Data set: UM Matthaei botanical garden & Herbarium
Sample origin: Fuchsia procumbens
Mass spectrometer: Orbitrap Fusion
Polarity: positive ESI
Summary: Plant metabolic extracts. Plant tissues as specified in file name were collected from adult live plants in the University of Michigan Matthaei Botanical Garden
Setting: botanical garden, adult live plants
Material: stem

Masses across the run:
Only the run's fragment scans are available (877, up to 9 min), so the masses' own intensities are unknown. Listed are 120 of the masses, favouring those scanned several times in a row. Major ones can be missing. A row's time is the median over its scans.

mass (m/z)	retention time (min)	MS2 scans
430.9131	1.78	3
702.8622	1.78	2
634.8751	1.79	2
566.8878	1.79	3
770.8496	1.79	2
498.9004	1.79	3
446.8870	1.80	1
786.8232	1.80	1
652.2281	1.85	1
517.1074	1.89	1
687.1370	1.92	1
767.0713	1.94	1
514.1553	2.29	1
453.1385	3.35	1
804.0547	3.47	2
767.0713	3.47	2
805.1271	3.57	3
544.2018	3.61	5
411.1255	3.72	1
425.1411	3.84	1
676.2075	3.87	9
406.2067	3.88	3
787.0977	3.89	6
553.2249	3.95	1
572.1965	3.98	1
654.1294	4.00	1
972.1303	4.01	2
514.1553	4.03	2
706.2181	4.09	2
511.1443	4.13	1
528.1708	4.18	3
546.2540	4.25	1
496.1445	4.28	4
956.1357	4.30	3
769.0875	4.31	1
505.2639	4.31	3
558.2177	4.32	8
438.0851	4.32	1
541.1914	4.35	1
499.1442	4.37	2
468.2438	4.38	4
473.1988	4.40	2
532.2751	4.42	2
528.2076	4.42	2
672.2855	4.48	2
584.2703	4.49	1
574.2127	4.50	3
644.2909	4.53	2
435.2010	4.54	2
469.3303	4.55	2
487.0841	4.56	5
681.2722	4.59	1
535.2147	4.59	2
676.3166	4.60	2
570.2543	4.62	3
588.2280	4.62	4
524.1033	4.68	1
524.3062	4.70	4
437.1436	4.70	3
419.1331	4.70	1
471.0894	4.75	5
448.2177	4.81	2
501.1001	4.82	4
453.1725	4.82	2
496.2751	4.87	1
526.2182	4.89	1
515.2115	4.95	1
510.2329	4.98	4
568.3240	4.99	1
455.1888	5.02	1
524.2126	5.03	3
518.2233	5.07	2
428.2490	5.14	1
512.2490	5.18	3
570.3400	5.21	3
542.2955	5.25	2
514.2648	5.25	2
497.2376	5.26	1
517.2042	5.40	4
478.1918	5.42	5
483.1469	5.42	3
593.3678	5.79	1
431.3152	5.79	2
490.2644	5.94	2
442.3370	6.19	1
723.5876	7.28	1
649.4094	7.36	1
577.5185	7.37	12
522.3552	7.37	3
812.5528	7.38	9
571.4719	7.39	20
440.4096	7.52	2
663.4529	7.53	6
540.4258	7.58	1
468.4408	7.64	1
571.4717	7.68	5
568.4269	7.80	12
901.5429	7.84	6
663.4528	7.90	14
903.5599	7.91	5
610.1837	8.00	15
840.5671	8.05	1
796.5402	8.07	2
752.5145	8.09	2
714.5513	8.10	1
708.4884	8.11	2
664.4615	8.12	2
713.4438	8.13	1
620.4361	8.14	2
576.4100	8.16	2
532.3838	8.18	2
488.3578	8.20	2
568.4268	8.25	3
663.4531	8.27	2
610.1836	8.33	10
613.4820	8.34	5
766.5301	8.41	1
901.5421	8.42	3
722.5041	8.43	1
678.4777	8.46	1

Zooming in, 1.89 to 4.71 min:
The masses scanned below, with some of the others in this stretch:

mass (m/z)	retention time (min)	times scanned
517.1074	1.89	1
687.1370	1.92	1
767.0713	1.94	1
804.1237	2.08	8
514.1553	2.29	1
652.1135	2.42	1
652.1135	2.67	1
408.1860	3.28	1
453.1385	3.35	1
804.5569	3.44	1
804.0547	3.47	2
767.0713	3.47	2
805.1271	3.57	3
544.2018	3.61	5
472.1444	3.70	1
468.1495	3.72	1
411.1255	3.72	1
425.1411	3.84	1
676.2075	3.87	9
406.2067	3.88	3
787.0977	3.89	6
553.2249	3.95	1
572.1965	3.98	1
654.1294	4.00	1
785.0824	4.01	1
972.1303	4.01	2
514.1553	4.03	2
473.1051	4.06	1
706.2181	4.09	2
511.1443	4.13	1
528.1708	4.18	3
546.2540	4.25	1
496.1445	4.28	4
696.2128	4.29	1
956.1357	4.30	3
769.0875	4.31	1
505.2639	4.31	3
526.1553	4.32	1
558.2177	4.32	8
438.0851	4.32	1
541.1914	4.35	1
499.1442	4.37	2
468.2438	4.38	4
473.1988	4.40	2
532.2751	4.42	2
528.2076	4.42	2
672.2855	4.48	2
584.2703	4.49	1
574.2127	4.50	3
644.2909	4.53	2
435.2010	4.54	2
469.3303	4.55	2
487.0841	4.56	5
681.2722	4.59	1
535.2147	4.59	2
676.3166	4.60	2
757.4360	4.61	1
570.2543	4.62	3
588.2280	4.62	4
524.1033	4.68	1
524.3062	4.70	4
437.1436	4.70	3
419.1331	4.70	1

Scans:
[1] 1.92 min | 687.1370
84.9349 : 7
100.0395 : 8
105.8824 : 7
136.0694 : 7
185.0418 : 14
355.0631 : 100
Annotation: Tentative composition C26H32NaO20+. (p = 0.66).
Peak formulas, by exact mass:
355.0631 C13H16NaO10+
185.0418 C6H10NaO5+

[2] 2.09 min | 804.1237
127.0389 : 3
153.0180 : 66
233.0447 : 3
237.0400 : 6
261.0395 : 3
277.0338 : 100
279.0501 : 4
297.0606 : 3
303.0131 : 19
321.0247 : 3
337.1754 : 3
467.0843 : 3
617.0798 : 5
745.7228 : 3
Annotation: Tentatively O=C(OC1OC2COC(=O)c3cc(O)c(O)c(O)c3-c3c(cc(O)c(O)c3O)C(=O)OC(C2O)C1OC(=O)c1cc(O)c(O)c(O)c1)c1cc(O)c(O)c(O)c1 or a related isomer (C34H26O22, [M+NH4]+). (p = 0.52). Class: Tannins.
Peak formulas, by exact mass:
277.0338 C13H9O7+
237.0400 C11H9O6+
153.0180 C7H5O4+

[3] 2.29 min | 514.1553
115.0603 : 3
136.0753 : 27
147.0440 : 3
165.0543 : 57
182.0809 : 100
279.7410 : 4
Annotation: Tentative composition C20H29NNaO13+. This ion alone may not settle the call. (p = 0.63).
Peak formulas, by exact mass:
182.0809 C9H12NO3+
165.0543 C9H9O3+
136.0753 C8H10NO+

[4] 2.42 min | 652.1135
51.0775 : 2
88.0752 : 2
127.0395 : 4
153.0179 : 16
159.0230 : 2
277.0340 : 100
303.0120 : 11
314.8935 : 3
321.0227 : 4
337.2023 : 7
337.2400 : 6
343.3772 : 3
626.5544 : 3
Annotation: Ion C27H26NO18+, likely [M+NH4]+ of C27H22O18; structure open. (p = 0.98). Class: Tannins.
Peak formulas, by exact mass:
321.0227 C14H9O9+
277.0340 C13H9O7+
153.0179 C7H5O4+
127.0395 C6H7O3+
Structure candidates for C27H22O18 [M+NH4]+, most likely first:
Strictinin, O=C(OC1OC2COC(=O)c3cc(O)c(O)c(O)c3-c3c(cc(O)c(O)c3O)C(=O)OC2C(O)C1O)c1cc(O)c(O)c(O)c1 (10%)
sanguiin h4, O=C(OC1OC(CO)C(O)C2OC(=O)c3cc(O)c(O)c(O)c3-c3c(cc(O)c(O)c3O)C(=O)OC12)c1cc(O)c(O)c(O)c1 (5%)
O=C(OC1C(O)OC2COC(=O)c3cc(O)c(O)c(O)c3-c3c(cc(O)c(O)c3O)C(=O)OC2C1O)c1cc(O)c(O)c(O)c1 (4%)
Hippomannin A, O=CC(OC(=O)c1cc(O)c(O)c(O)c1)C(O)C1OC(=O)c2cc(O)c(O)c(O)c2-c2c(cc(O)c(O)c2O)C(=O)OCC1O (4%)
something else (77%)

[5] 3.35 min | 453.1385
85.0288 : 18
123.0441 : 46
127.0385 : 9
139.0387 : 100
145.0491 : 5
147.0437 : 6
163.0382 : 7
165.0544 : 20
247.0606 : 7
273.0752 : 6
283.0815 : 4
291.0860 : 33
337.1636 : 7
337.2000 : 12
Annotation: Ion C21H25O11+, likely [M+H]+ of C21H24O11; structure open. (p = 0.96).
Peak formulas, by exact mass:
337.1636 C18H25O6+
291.0860 C15H15O6+
283.0815 C13H15O7+
273.0752 C15H13O5+
247.0606 C13H11O5+
165.0544 C9H9O3+
163.0382 C9H7O3+
147.0437 C9H7O2+
145.0491 C6H9O4+
139.0387 C7H7O3+
127.0385 C6H7O3+
123.0441 C7H7O2+
85.0288 C4H5O2+
Structure candidates for C21H24O11 [M+H]+, most likely first:
Catechin 7-O-glucopyranoside, OCC1OC(Oc2cc(O)c3c(c2)OC(c2ccc(O)c(O)c2)C(O)C3)C(O)C(O)C1O (50%)
Catechin-5-O-glucoside, OCC1OC(Oc2cc(O)cc3c2CC(O)C(c2ccc(O)c(O)c2)O3)C(O)C(O)C1O (17%)
Catechin 4'-O-glucopyranoside, OCC1OC(Oc2ccc(C3Oc4cc(O)cc(O)c4CC3O)cc2O)C(O)C(O)C1O (7%)
Catechin 3'-glucoside, OCC1OC(Oc2cc(C3Oc4cc(O)cc(O)c4CC3O)ccc2O)C(O)C(O)C1O (5%)
something else (21%)

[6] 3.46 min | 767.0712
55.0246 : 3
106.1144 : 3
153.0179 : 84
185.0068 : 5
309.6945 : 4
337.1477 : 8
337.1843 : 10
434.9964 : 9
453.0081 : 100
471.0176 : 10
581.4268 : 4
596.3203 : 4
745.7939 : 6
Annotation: The ion is C34H23O21+. (p = 0.98).
Peak formulas, by exact mass:
471.0176 C21H11O13+
153.0179 C7H5O4+

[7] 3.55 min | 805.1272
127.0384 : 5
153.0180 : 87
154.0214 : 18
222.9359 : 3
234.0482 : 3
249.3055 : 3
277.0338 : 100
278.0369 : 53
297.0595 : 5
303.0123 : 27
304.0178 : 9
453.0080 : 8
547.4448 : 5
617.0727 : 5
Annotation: Tentatively O=C(OC1OC2COC(=O)c3cc(O)c(O)c(O)c3-c3c(cc(O)c(O)c3O)C(=O)OC(C2O)C1OC(=O)c1cc(O)c(O)c(O)c1)c1cc(O)c(O)c(O)c1 or a related isomer (C34H26O22, [M+NH4]+). (p = 0.51) Class: Tannins. The selected precursor is its M+1 isotope peak.

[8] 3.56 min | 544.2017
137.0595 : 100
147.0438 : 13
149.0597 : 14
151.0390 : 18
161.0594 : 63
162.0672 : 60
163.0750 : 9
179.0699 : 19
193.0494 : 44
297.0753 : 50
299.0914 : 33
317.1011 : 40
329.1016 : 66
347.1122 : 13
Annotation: Ion C24H34NO13+, likely [M+NH4]+ of C24H30O13; structure open. (p = 0.99). Class: Lignan glycosides.
Peak formulas, by exact mass:
347.1122 C18H19O7+
317.1011 C17H17O6+
299.0914 C17H15O5+
297.0753 C17H13O5+
193.0494 C10H9O4+
179.0699 C10H11O3+
163.0750 C10H11O2+
162.0672 C10H10O2+•
161.0594 C10H9O2+
151.0390 C8H7O3+
149.0597 C9H9O2+
147.0438 C9H7O2+
137.0595 C8H9O2+

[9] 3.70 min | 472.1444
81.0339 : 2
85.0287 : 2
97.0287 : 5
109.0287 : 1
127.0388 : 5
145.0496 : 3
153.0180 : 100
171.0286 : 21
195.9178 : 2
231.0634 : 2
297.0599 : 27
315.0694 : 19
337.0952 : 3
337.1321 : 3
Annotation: Ion C20H26NO12+, likely [M+NH4]+ of C20H22O12; structure open. (p = 0.99). Class: Organooxygen compounds.
Peak formulas, by exact mass:
315.0694 C13H15O9+
297.0599 C13H13O8+
171.0286 C7H7O5+
153.0180 C7H5O4+
127.0388 C6H7O3+
97.0287 C5H5O2+
Structure candidates for C20H22O12 [M+NH4]+, most likely first:
COc1cc(OC2OC(COC(=O)c3cc(O)c(O)c(O)c3)C(O)C(O)C2O)ccc1O (19%)
something else (81%)

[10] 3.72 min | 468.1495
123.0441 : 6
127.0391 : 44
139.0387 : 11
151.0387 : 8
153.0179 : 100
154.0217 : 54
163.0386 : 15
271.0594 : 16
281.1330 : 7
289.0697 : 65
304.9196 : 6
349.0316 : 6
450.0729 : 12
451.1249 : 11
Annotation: The ion is C21H26NO11+. (p = 0.99).
Peak formulas, by exact mass:
451.1249 C21H23O11+
289.0697 C15H13O6+
271.0594 C15H11O5+
163.0386 C9H7O3+
153.0179 C7H5O4+
151.0387 C8H7O3+
139.0387 C7H7O3+
127.0391 C6H7O3+
123.0441 C7H7O2+

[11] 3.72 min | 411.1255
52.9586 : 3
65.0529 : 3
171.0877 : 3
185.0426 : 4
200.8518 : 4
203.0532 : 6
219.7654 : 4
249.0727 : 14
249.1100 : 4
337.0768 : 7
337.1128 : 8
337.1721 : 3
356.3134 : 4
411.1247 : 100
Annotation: Tentative composition C17H24NaO10+. (p = 0.76).
Peak formulas, by exact mass:
411.1247 precursor
337.1128 C13H21O10+
249.1100 C12H18NaO4+
249.0727 C11H14NaO5+
203.0532 C6H12NaO6+
185.0426 C6H10NaO5+
Structure candidates for C17H24O10 [M+Na]+, most likely first:
Epivogeloside, C=CC1C(OC2OC(CO)C(O)C(O)C2O)OC=C2C(=O)OC(OC)CC21 (8%)
Verbenalin, COC(=O)C1=COC(OC2OC(CO)C(O)C(O)C2O)C2C(C)CC(=O)C12 (6%)
Geniposide, COC(=O)C1=COC(OC2OC(CO)C(O)C(O)C2O)C2C(CO)=CCC12 (5%)
something else (81%)

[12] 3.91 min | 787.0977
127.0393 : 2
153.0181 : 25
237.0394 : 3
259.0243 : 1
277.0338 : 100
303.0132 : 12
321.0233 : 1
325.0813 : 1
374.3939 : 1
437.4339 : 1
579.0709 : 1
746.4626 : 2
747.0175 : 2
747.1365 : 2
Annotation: Ion C34H27O22+, likely [M+H]+ of C34H26O22; structure open. (p = 0.98). Class: Tannins.
Peak formulas, by exact mass:
277.0338 C13H9O7+
153.0181 C7H5O4+
Structure candidates for C34H26O22 [M+H]+, most likely first:
Tellimagrandin I, O=C(OC1C(O)OC2COC(=O)c3cc(O)c(O)c(O)c3-c3c(cc(O)c(O)c3O)C(=O)OC2C1OC(=O)c1cc(O)c(O)c(O)c1)c1cc(O)c(O)c(O)c1 (11%)
O=C(OCC1OC(OC(=O)c2cc(O)c(O)c(O)c2)C(O)C2OC(=O)c3cc(O)c(O)c(O)c3-c3c(cc(O)c(O)c3O)C(=O)OC12)c1cc(O)c(O)c(O)c1 (4%)
something else (85%)

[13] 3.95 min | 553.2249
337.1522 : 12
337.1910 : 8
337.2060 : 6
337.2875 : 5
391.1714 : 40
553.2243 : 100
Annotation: Ion C25H38NaO12+, likely [M+Na]+ of C25H38O12; structure open. A better scan would help confirm this. (p = 0.88).
Peak formulas, by exact mass:
553.2243 precursor
391.1714 C19H28NaO7+

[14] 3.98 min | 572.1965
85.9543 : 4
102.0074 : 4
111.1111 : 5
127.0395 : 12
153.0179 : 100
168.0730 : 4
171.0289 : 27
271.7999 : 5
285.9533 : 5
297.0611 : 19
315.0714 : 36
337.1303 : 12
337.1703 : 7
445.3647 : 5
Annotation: Ion C25H34NO14+, likely [M+NH4]+ of C25H30O14; structure open. (p = 0.96).
Peak formulas, by exact mass:
315.0714 C13H15O9+
297.0611 C13H13O8+
171.0289 C7H7O5+
153.0179 C7H5O4+
127.0395 C6H7O3+

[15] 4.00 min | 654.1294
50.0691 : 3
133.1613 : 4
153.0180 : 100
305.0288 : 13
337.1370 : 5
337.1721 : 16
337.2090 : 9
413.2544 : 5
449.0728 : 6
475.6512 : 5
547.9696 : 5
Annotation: Tentatively 1,2,6-Trigalloylglucose, O=C(OCC1OC(OC(=O)c2cc(O)c(O)c(O)c2)C(OC(=O)c2cc(O)c(O)c(O)c2)C(O)C1O)c1cc(O)c(O)c(O)c1 or a related isomer (C27H24O18, [M+NH4]+). (p = 0.66).
Peak formulas, by exact mass:
449.0728 C20H17O12+
305.0288 C14H9O8+
153.0180 C7H5O4+

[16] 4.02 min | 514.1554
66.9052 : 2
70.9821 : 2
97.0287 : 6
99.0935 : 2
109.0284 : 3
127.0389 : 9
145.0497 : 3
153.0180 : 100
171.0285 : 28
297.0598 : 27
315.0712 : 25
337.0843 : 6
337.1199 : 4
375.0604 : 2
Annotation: Ion C22H28NO13+, likely [M+NH4]+ of C22H24O13; structure open. (p = 0.99).
Peak formulas, by exact mass:
315.0712 C13H15O9+
297.0598 C13H13O8+
171.0285 C7H7O5+
153.0180 C7H5O4+
127.0389 C6H7O3+
97.0287 C5H5O2+

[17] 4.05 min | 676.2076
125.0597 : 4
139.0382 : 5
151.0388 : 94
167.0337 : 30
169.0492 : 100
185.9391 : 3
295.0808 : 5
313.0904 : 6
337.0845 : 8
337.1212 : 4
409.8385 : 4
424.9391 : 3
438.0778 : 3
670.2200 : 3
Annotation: Ion C28H38NO18+, likely [M+NH4]+ of C28H34O18; structure open. (p = 0.95).
Peak formulas, by exact mass:
337.1212 C24H17O2+
337.0845 C23H13O3+
313.0904 C14H17O8+
295.0808 C14H15O7+
169.0492 C8H9O4+
167.0337 C8H7O4+
151.0388 C8H7O3+
139.0382 C7H7O3+

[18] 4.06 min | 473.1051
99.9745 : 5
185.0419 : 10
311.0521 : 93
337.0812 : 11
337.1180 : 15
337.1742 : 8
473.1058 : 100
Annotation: The ion is C21H22NaO11+. (p = 0.92).
Peak formulas, by exact mass:
473.1058 precursor
311.0521 C15H12NaO6+
185.0419 C6H10NaO5+

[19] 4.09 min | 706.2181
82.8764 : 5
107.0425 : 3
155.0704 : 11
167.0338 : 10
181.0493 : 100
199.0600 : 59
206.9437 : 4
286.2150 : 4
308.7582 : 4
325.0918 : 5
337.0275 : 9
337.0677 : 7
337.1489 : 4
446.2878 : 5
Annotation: Ion C29H40NO19+, likely [M+NH4]+ of C29H36O19; structure open. (p = 0.94).
Peak formulas, by exact mass:
337.1489 C14H25O9+
325.0918 C15H17O8+
199.0600 C9H11O5+
181.0493 C9H9O4+
167.0338 C8H7O4+
155.0704 C8H11O3+

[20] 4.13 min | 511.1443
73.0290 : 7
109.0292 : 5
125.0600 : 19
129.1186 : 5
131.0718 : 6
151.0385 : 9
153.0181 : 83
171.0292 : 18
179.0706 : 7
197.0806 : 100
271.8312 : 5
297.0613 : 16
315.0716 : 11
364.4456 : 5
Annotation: The ion is C23H27O13+. (p = 1.00).
Peak formulas, by exact mass:
315.0716 C13H15O9+
297.0613 C13H13O8+
197.0806 C10H13O4+
179.0706 C10H11O3+
171.0292 C7H7O5+
153.0181 C7H5O4+
151.0385 C8H7O3+
125.0600 C7H9O2+
109.0292 C6H5O2+
73.0290 C3H5O2+

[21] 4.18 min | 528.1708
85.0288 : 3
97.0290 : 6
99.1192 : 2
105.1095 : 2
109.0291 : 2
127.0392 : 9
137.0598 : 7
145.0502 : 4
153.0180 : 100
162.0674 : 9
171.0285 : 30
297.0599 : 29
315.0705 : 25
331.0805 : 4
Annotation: Tentatively COc1cc(C2OC3C(OC2CO)OC(COC(=O)c2cc(O)c(O)c(O)c2)C(O)C3O)ccc1O or a related isomer (C23H26O13, [M+NH4]+). (p = 0.51).
Peak formulas, by exact mass:
315.0705 C13H15O9+
297.0599 C13H13O8+
171.0285 C7H7O5+
153.0180 C7H5O4+
137.0598 C8H9O2+
127.0392 C6H7O3+
97.0290 C5H5O2+
Structure candidates for C23H26O13 [M+NH4]+, most likely first:
COc1cc(C2OC3C(OC2CO)OC(COC(=O)c2cc(O)c(O)c(O)c2)C(O)C3O)ccc1O (8%)
COc1cc(C2OC3C(OC2COC(=O)c2cc(O)c(O)c(O)c2)OC(CO)C(O)C3O)ccc1O (3%)
something else (89%)

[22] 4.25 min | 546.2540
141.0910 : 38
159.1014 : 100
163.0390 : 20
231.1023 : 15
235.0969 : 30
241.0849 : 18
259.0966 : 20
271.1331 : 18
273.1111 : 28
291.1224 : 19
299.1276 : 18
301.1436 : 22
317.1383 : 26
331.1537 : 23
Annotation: Ion C25H40NO12+, likely [M+NH4]+ of C25H36O12; structure open. (p = 0.73).
Peak formulas, by exact mass:
299.1276 C18H19O4+
291.1224 C16H19O5+
273.1111 C16H17O4+
271.1331 C17H19O3+
259.0966 C15H15O4+
241.0849 C15H13O3+
235.0969 C13H15O4+
231.1023 C14H15O3+
163.0390 C9H7O3+
159.1014 C8H15O3+
141.0910 C8H13O2+

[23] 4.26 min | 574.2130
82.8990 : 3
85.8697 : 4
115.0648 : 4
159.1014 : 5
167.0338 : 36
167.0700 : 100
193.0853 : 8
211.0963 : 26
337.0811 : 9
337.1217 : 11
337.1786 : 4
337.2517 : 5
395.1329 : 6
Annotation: Ion C25H36NO14+, likely [M+NH4]+ of C25H32O14; structure open. (p = 0.96).
Peak formulas, by exact mass:
395.1329 C19H23O9+
337.1786 C22H25O3+
211.0963 C11H15O4+
193.0853 C11H13O3+
167.0700 C9H11O3+
167.0338 C8H7O4+
159.1014 C8H15O3+

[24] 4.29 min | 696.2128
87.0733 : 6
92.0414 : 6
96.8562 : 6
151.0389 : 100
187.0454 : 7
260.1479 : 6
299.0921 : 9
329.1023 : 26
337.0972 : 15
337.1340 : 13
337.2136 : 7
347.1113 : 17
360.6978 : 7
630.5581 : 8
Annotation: Formula candidates: C24H43NO20P+, score 0.11.

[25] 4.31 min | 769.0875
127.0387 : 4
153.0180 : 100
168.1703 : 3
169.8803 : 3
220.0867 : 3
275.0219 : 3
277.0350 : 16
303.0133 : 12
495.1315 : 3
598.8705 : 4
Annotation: The ion is C34H25O21+. (p = 0.98). Class: Tannins.
Peak formulas, by exact mass:
277.0350 C13H9O7+
153.0180 C7H5O4+
127.0387 C6H7O3+

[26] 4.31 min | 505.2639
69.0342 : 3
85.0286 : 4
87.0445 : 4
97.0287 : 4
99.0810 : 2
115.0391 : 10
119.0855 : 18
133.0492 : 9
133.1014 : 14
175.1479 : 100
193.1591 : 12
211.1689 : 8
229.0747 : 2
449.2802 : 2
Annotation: The ion is C24H41O11+. (p = 0.98).
Peak formulas, by exact mass:
211.1689 C13H23O2+
193.1591 C13H21O+
175.1479 C13H19+
133.1014 C10H13+
133.0492 C5H9O4+
119.0855 C9H11+
115.0391 C5H7O3+
87.0445 C4H7O2+

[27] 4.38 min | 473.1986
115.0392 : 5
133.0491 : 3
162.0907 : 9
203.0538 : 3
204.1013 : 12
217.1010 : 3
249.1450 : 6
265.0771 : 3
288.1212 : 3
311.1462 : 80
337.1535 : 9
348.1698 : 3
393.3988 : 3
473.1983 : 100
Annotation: Ion C20H34NaO11+, likely [M+Na]+ of C20H34O11; structure open. (p = 0.96).
Peak formulas, by exact mass:
473.1983 precursor
311.1462 C14H24NaO6+
249.1450 C13H22NaO3+
217.1010 C17H13+
115.0392 C5H7O3+
Structure candidates for C20H34O11 [M+Na]+, most likely first:
CC(CC=CCC(C)C(CC(=O)O)OC1OC(CO)C(O)C(O)C1O)C(O)CC(=O)O (12%)
something else (88%)

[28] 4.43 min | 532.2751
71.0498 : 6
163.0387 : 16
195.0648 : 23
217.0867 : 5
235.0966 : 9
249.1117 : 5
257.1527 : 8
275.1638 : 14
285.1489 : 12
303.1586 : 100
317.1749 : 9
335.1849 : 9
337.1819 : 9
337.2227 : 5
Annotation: Ion C25H42NO11+, likely [M+NH4]+ of C25H38O11; structure open. Much of the strong signal is not assigned to this ion.

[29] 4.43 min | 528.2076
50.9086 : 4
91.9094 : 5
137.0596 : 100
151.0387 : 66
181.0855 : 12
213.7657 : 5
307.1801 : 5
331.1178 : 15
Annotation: Ion C24H34NO12+, likely [M+NH4]+ of C24H30O12; structure open. (p = 0.95).
Peak formulas, by exact mass:
331.1178 C18H19O6+
181.0855 C10H13O3+
151.0387 C8H7O3+
137.0596 C8H9O2+

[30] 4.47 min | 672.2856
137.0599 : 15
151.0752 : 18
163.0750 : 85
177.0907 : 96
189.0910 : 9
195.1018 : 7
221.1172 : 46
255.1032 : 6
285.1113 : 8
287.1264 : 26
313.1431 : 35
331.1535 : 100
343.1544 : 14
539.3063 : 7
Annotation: Ion C31H46NO15+, likely [M+NH4]+ of C31H42O15; structure open. (p = 0.99). Class: 2-arylbenzofuran flavonoids.
Peak formulas, by exact mass:
343.1544 C20H23O5+
331.1535 C19H23O5+
313.1431 C19H21O4+
287.1264 C17H19O4+
285.1113 C17H17O4+
221.1172 C13H17O3+
195.1018 C11H15O3+
189.0910 C12H13O2+
177.0907 C11H13O2+
163.0750 C10H11O2+
151.0752 C9H11O2+
137.0599 C8H9O2+
Structure candidates for C31H42O15 [M+NH4]+, most likely first:
COc1cc(C2Oc3c(OC)cc(CCCO)cc3C2COC2OC(COC3OCC(O)(CO)C3O)C(O)C(O)C2O)ccc1O (8%)
COc1cc(C2Oc3c(OC)cc(CCCO)cc3C2COC2OC(COC3OCC(O)C(O)C3O)C(O)C(O)C2O)ccc1O (in silico) (5%)
something else (87%)

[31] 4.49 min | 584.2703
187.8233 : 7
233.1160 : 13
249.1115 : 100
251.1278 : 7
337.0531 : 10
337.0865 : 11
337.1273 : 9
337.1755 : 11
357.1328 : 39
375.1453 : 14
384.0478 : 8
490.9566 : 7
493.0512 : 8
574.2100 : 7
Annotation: Ion C28H42NO12+, likely [M+NH4]+ of C28H38O12; structure open. (p = 0.92).
Peak formulas, by exact mass:
375.1453 C20H23O7+
337.1273 C17H21O7+
251.1278 C14H19O4+
249.1115 C14H17O4+
233.1160 C14H17O3+
Structure candidates for C28H38O12 [M+NH4]+, most likely first:
COc1cc(C2c3c(cc(OC)c(O)c3OC)CC(CO)C2COC2OC(C)C(O)C(O)C2O)cc(OC)c1O (29%)
COc1cc2c(c(OC)c1O)C(c1cc(OC)c(OC)c(OC)c1)C(COC1OCC(O)C(O)C1O)C(CO)C2 (18%)
COc1cc(C2c3cc(OC)c(O)c(OC)c3CC(CO)C2COC2OC(C)C(O)C(O)C2O)cc(OC)c1O (9%)
COc1cc(C2c3c(cc(OC)c(O)c3OC)CC(COC3OC(C)C(O)C(O)C3O)C2CO)cc(OC)c1O (3%)
something else (41%)

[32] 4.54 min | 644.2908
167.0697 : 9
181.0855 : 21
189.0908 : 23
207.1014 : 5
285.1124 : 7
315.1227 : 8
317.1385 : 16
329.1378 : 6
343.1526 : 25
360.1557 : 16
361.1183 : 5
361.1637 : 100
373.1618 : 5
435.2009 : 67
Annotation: Ion C30H46NO14+, likely [M+NH4]+ of C30H42O14; structure open. (p = 0.99).
Peak formulas, by exact mass:
435.2009 C23H31O8+
361.1637 C20H25O6+
360.1557 C20H24O6+•
343.1526 C20H23O5+
329.1378 C19H21O5+
317.1385 C18H21O5+
315.1227 C18H19O5+
285.1124 C17H17O4+
207.1014 C12H15O3+
189.0908 C12H13O2+
181.0855 C10H13O3+
167.0697 C9H11O3+
Structure candidates for C30H42O14 [M+NH4]+, most likely first:
COc1cc(C2Oc3c(OC)cc(CCCO)cc3C2COC2OC(CO)C(O)C(O)C2O)cc(OC)c1OC(CO)CO (34%)
something else (66%)

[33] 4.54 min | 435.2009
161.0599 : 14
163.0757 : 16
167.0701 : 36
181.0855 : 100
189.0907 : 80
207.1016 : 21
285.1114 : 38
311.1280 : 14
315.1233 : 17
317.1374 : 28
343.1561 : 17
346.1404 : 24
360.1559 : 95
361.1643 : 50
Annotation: The ion is C23H31O8+. (p = 0.99).
Peak formulas, by exact mass:
361.1643 C20H25O6+
360.1559 C20H24O6+•
346.1404 C19H22O6+•
317.1374 C18H21O5+
315.1233 C18H19O5+
285.1114 C17H17O4+
207.1016 C12H15O3+
189.0907 C12H13O2+
181.0855 C10H13O3+
167.0701 C9H11O3+
163.0757 C10H11O2+
161.0599 C10H9O2+

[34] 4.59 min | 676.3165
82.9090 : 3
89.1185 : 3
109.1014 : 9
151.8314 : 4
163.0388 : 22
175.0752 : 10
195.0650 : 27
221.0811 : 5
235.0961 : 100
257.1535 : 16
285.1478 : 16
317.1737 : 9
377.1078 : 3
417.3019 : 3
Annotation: Formula candidates: C31H50NO15+, score 0.54. The first would be C31H46O15 as [M+NH4]+. If C31H50NO15+: peaks explained: 317.1737 C19H25O4+, 285.1478 C18H21O3+, 257.1535 C17H21O2+, 235.0961 C13H15O4+, 221.0811 C12H13O4+, 195.0650 C10H11O4+, 175.0752 C11H11O2+, 163.0388 C9H7O3+, 109.1014 C8H13+.

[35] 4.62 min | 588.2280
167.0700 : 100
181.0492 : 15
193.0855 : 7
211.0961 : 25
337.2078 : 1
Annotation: Ion C26H38NO14+, likely [M+NH4]+ of C26H34O14; structure open. (p = 0.99).
Peak formulas, by exact mass:
211.0961 C11H15O4+
193.0855 C11H13O3+
181.0492 C9H9O4+
167.0700 C9H11O3+

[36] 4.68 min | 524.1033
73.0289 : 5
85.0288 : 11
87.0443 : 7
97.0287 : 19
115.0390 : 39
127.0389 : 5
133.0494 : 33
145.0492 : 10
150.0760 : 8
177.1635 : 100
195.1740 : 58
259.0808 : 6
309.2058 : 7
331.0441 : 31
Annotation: Tentative composition C22H22NO14+.

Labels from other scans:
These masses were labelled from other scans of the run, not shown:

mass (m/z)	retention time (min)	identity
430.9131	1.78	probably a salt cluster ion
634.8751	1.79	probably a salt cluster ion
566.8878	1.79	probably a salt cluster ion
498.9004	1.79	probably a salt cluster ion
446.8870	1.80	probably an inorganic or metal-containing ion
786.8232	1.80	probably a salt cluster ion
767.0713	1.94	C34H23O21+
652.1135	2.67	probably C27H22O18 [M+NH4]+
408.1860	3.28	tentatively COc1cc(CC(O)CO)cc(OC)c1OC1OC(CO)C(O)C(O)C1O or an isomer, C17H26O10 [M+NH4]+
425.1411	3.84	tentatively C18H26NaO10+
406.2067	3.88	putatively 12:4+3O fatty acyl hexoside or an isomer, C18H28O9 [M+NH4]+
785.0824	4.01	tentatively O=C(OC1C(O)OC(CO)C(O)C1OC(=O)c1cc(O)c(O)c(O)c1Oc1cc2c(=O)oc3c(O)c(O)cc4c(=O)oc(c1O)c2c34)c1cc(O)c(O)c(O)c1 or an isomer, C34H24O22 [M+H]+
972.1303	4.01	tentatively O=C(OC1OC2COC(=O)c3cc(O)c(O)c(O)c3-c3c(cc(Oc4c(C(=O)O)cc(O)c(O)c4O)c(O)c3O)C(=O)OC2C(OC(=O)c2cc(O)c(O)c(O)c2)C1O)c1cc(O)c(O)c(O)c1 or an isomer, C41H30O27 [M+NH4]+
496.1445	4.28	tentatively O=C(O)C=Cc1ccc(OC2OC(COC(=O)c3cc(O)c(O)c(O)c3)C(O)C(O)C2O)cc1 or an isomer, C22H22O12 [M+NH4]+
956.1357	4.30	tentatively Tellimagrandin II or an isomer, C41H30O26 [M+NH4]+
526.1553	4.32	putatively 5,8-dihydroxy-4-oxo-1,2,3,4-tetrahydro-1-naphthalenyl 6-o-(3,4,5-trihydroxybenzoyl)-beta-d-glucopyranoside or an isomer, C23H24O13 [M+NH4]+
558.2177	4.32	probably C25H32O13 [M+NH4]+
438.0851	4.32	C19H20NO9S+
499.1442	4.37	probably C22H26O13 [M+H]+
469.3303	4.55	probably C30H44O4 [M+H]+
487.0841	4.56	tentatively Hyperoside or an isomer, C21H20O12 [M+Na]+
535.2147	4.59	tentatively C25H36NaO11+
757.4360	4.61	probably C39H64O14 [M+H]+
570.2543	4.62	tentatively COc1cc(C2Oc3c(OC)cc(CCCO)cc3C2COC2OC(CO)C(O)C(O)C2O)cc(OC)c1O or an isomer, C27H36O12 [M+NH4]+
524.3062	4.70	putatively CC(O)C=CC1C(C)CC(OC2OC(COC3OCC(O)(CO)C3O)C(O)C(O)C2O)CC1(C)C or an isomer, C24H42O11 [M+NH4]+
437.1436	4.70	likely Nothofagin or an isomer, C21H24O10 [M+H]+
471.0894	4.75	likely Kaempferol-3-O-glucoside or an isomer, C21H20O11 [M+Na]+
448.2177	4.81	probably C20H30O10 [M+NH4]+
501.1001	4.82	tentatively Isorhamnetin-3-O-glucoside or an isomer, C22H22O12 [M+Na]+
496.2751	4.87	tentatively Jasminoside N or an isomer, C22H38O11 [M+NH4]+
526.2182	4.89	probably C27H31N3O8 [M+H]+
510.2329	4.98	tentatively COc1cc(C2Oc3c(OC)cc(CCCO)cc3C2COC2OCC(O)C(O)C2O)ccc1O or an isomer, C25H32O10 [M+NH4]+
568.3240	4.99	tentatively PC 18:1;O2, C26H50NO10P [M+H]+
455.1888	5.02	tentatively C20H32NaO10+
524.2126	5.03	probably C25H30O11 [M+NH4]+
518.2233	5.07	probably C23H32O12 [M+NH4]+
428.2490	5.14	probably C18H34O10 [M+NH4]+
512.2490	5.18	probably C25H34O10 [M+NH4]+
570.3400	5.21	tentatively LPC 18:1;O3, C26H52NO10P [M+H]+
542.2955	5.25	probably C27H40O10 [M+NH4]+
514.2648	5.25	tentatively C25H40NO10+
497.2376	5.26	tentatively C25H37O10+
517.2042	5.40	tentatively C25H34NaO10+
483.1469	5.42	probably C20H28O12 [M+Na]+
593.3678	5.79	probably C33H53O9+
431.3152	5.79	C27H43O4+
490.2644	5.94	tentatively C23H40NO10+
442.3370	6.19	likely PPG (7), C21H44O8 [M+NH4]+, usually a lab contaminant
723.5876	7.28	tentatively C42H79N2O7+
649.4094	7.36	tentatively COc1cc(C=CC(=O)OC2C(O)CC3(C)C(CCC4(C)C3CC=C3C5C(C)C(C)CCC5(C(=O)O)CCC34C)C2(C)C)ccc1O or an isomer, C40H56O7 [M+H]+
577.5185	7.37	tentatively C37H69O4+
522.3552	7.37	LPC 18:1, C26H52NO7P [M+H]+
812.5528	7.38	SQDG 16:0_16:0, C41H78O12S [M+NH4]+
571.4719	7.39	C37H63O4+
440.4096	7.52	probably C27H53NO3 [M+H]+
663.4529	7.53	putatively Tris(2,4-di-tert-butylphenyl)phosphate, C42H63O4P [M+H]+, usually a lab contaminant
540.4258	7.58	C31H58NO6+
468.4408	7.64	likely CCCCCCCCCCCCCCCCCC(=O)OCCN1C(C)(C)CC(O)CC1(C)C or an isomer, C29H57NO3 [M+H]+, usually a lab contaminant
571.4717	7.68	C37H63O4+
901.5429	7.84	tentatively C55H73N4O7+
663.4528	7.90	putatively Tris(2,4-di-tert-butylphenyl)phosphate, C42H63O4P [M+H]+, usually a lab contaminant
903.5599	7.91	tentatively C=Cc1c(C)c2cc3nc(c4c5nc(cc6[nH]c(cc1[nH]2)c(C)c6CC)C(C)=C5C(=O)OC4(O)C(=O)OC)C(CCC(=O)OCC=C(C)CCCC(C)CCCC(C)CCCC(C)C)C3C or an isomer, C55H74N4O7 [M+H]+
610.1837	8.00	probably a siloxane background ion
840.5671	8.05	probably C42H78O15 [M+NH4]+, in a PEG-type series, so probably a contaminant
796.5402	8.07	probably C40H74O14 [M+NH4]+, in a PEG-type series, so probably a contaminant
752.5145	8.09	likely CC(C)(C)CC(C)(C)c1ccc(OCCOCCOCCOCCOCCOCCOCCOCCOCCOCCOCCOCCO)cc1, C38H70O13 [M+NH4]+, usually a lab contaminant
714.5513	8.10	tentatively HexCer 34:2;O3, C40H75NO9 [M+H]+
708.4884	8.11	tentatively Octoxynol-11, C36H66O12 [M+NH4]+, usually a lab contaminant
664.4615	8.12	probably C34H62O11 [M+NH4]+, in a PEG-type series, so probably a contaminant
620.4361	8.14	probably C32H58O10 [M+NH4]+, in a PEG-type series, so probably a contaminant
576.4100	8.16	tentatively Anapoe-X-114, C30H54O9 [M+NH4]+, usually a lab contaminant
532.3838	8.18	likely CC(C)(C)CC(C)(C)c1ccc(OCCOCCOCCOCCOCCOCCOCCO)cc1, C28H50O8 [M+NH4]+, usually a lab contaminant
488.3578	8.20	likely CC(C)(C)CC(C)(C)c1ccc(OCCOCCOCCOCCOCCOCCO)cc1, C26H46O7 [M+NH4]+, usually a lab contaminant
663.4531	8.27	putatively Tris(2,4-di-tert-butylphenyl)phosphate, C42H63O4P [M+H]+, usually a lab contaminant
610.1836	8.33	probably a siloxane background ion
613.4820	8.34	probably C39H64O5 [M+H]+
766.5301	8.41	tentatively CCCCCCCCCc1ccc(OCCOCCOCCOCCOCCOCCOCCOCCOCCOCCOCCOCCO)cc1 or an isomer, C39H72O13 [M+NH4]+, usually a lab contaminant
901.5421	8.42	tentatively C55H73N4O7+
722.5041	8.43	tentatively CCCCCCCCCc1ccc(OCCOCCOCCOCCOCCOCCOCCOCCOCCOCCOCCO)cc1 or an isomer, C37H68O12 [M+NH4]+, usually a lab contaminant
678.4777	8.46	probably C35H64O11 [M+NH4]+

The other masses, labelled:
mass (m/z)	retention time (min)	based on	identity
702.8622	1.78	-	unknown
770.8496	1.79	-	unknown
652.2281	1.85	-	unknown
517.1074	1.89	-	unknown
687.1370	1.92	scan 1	tentatively C26H32NaO20+
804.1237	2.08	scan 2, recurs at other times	tentatively O=C(OC1OC2COC(=O)c3cc(O)c(O)c(O)c3-c3c(cc(O)c(O)c3O)C(=O)OC(C2O)C1OC(=O)c1cc(O)c(O)c(O)c1)c1cc(O)c(O)c(O)c1 or an isomer, C34H26O22 [M+NH4]+ (perhaps background, or a peak's tail)
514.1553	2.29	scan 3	tentatively C20H29NNaO13+
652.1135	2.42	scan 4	probably C27H22O18 [M+NH4]+
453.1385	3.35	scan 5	probably C21H24O11 [M+H]+
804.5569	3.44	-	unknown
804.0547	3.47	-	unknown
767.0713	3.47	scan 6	C34H23O21+
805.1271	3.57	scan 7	perhaps an isotope peak of C34H30NO22+
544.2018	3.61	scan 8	probably C24H30O13 [M+NH4]+
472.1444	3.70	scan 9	probably C20H22O12 [M+NH4]+
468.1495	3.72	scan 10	C21H26NO11+
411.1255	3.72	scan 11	tentatively C17H24NaO10+
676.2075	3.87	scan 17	probably C28H34O18 [M+NH4]+
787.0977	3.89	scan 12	probably C34H26O22 [M+H]+
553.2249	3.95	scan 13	probably C25H38O12 [M+Na]+
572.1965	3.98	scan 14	probably C25H30O14 [M+NH4]+
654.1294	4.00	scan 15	tentatively 1,2,6-Trigalloylglucose or an isomer, C27H24O18 [M+NH4]+
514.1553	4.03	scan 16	probably C22H24O13 [M+NH4]+
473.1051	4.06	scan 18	C21H22NaO11+
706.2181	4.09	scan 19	probably C29H36O19 [M+NH4]+
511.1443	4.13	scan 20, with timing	probably [M+H]+ of the molecule that gives 528.1708 (C23H26O13)
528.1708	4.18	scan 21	tentatively COc1cc(C2OC3C(OC2CO)OC(COC(=O)c2cc(O)c(O)c(O)c2)C(O)C3O)ccc1O or an isomer, C23H26O13 [M+NH4]+
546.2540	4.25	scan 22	probably C25H36O12 [M+NH4]+
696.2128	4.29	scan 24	unknown
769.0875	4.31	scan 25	C34H25O21+
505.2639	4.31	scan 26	C24H41O11+
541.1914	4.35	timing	probably [M+H]+ of the molecule that gives 558.2177 (C25H32O13)
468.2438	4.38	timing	probably [M+NH4]+ of the molecule that gives 473.1988 (C20H34O11)
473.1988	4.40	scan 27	probably C20H34O11 [M+Na]+
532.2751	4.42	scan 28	probably C25H38O11 [M+NH4]+ (the spectrum may be mixed)
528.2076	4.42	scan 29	probably C24H30O12 [M+NH4]+
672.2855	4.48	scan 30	probably C31H42O15 [M+NH4]+
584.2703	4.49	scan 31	probably C28H38O12 [M+NH4]+
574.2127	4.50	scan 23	probably C25H32O14 [M+NH4]+
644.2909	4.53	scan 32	probably C30H42O14 [M+NH4]+
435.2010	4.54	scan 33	C23H31O8+
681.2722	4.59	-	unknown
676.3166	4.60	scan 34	unknown
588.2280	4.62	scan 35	probably C26H34O14 [M+NH4]+
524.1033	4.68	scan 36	tentatively C22H22NO14+
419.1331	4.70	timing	probably [M+H-H2O]+ of the molecule that gives 437.1436 (likely Nothofagin or an isomer)
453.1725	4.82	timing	probably [M+Na]+ of the molecule that gives 448.2177 (C20H30O10)
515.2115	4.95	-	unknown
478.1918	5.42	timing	probably [M+NH4]+ of the molecule that gives 483.1469 (C20H28O12)
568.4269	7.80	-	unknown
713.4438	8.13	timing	probably [M+Na]+ of the molecule that gives 708.4884 (tentatively Octoxynol-11), usually a lab contaminant
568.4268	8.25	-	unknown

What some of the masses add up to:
- At 4.18 min, 2 masses probably come from one molecule, tentatively COc1cc(C2OC3C(OC2CO)OC(COC(=O)c2cc(O)c(O)c(O)c2)C(O)C3O)ccc1O or an isomer (C23H26O13): 528.1708 [M+NH4]+ and 511.1443 [M+H]+.
- At 4.32 min, 2 masses probably come from one molecule, C25H32O13: 558.2177 [M+NH4]+ and 541.1914 [M+H]+.
- At 4.40 min, 2 masses probably come from one molecule, C20H34O11: 473.1988 [M+Na]+ and 468.2438 [M+NH4]+.
- At 4.70 min, 2 masses probably come from one molecule, likely Nothofagin or an isomer (C21H24O10): 437.1436 [M+H]+ and 419.1331 [M+H-H2O]+.
- At 4.81 min, 2 masses probably come from one molecule, C20H30O10: 448.2177 [M+NH4]+ and 453.1725 [M+Na]+.
- At 5.42 min, 2 masses probably come from one molecule, C20H28O12: 483.1469 [M+Na]+ and 478.1918 [M+NH4]+.
- At 8.11 min, 2 masses probably come from one molecule, tentatively Octoxynol-11 (C36H66O12), usually a lab contaminant: 708.4884 [M+NH4]+ and 713.4438 [M+Na]+.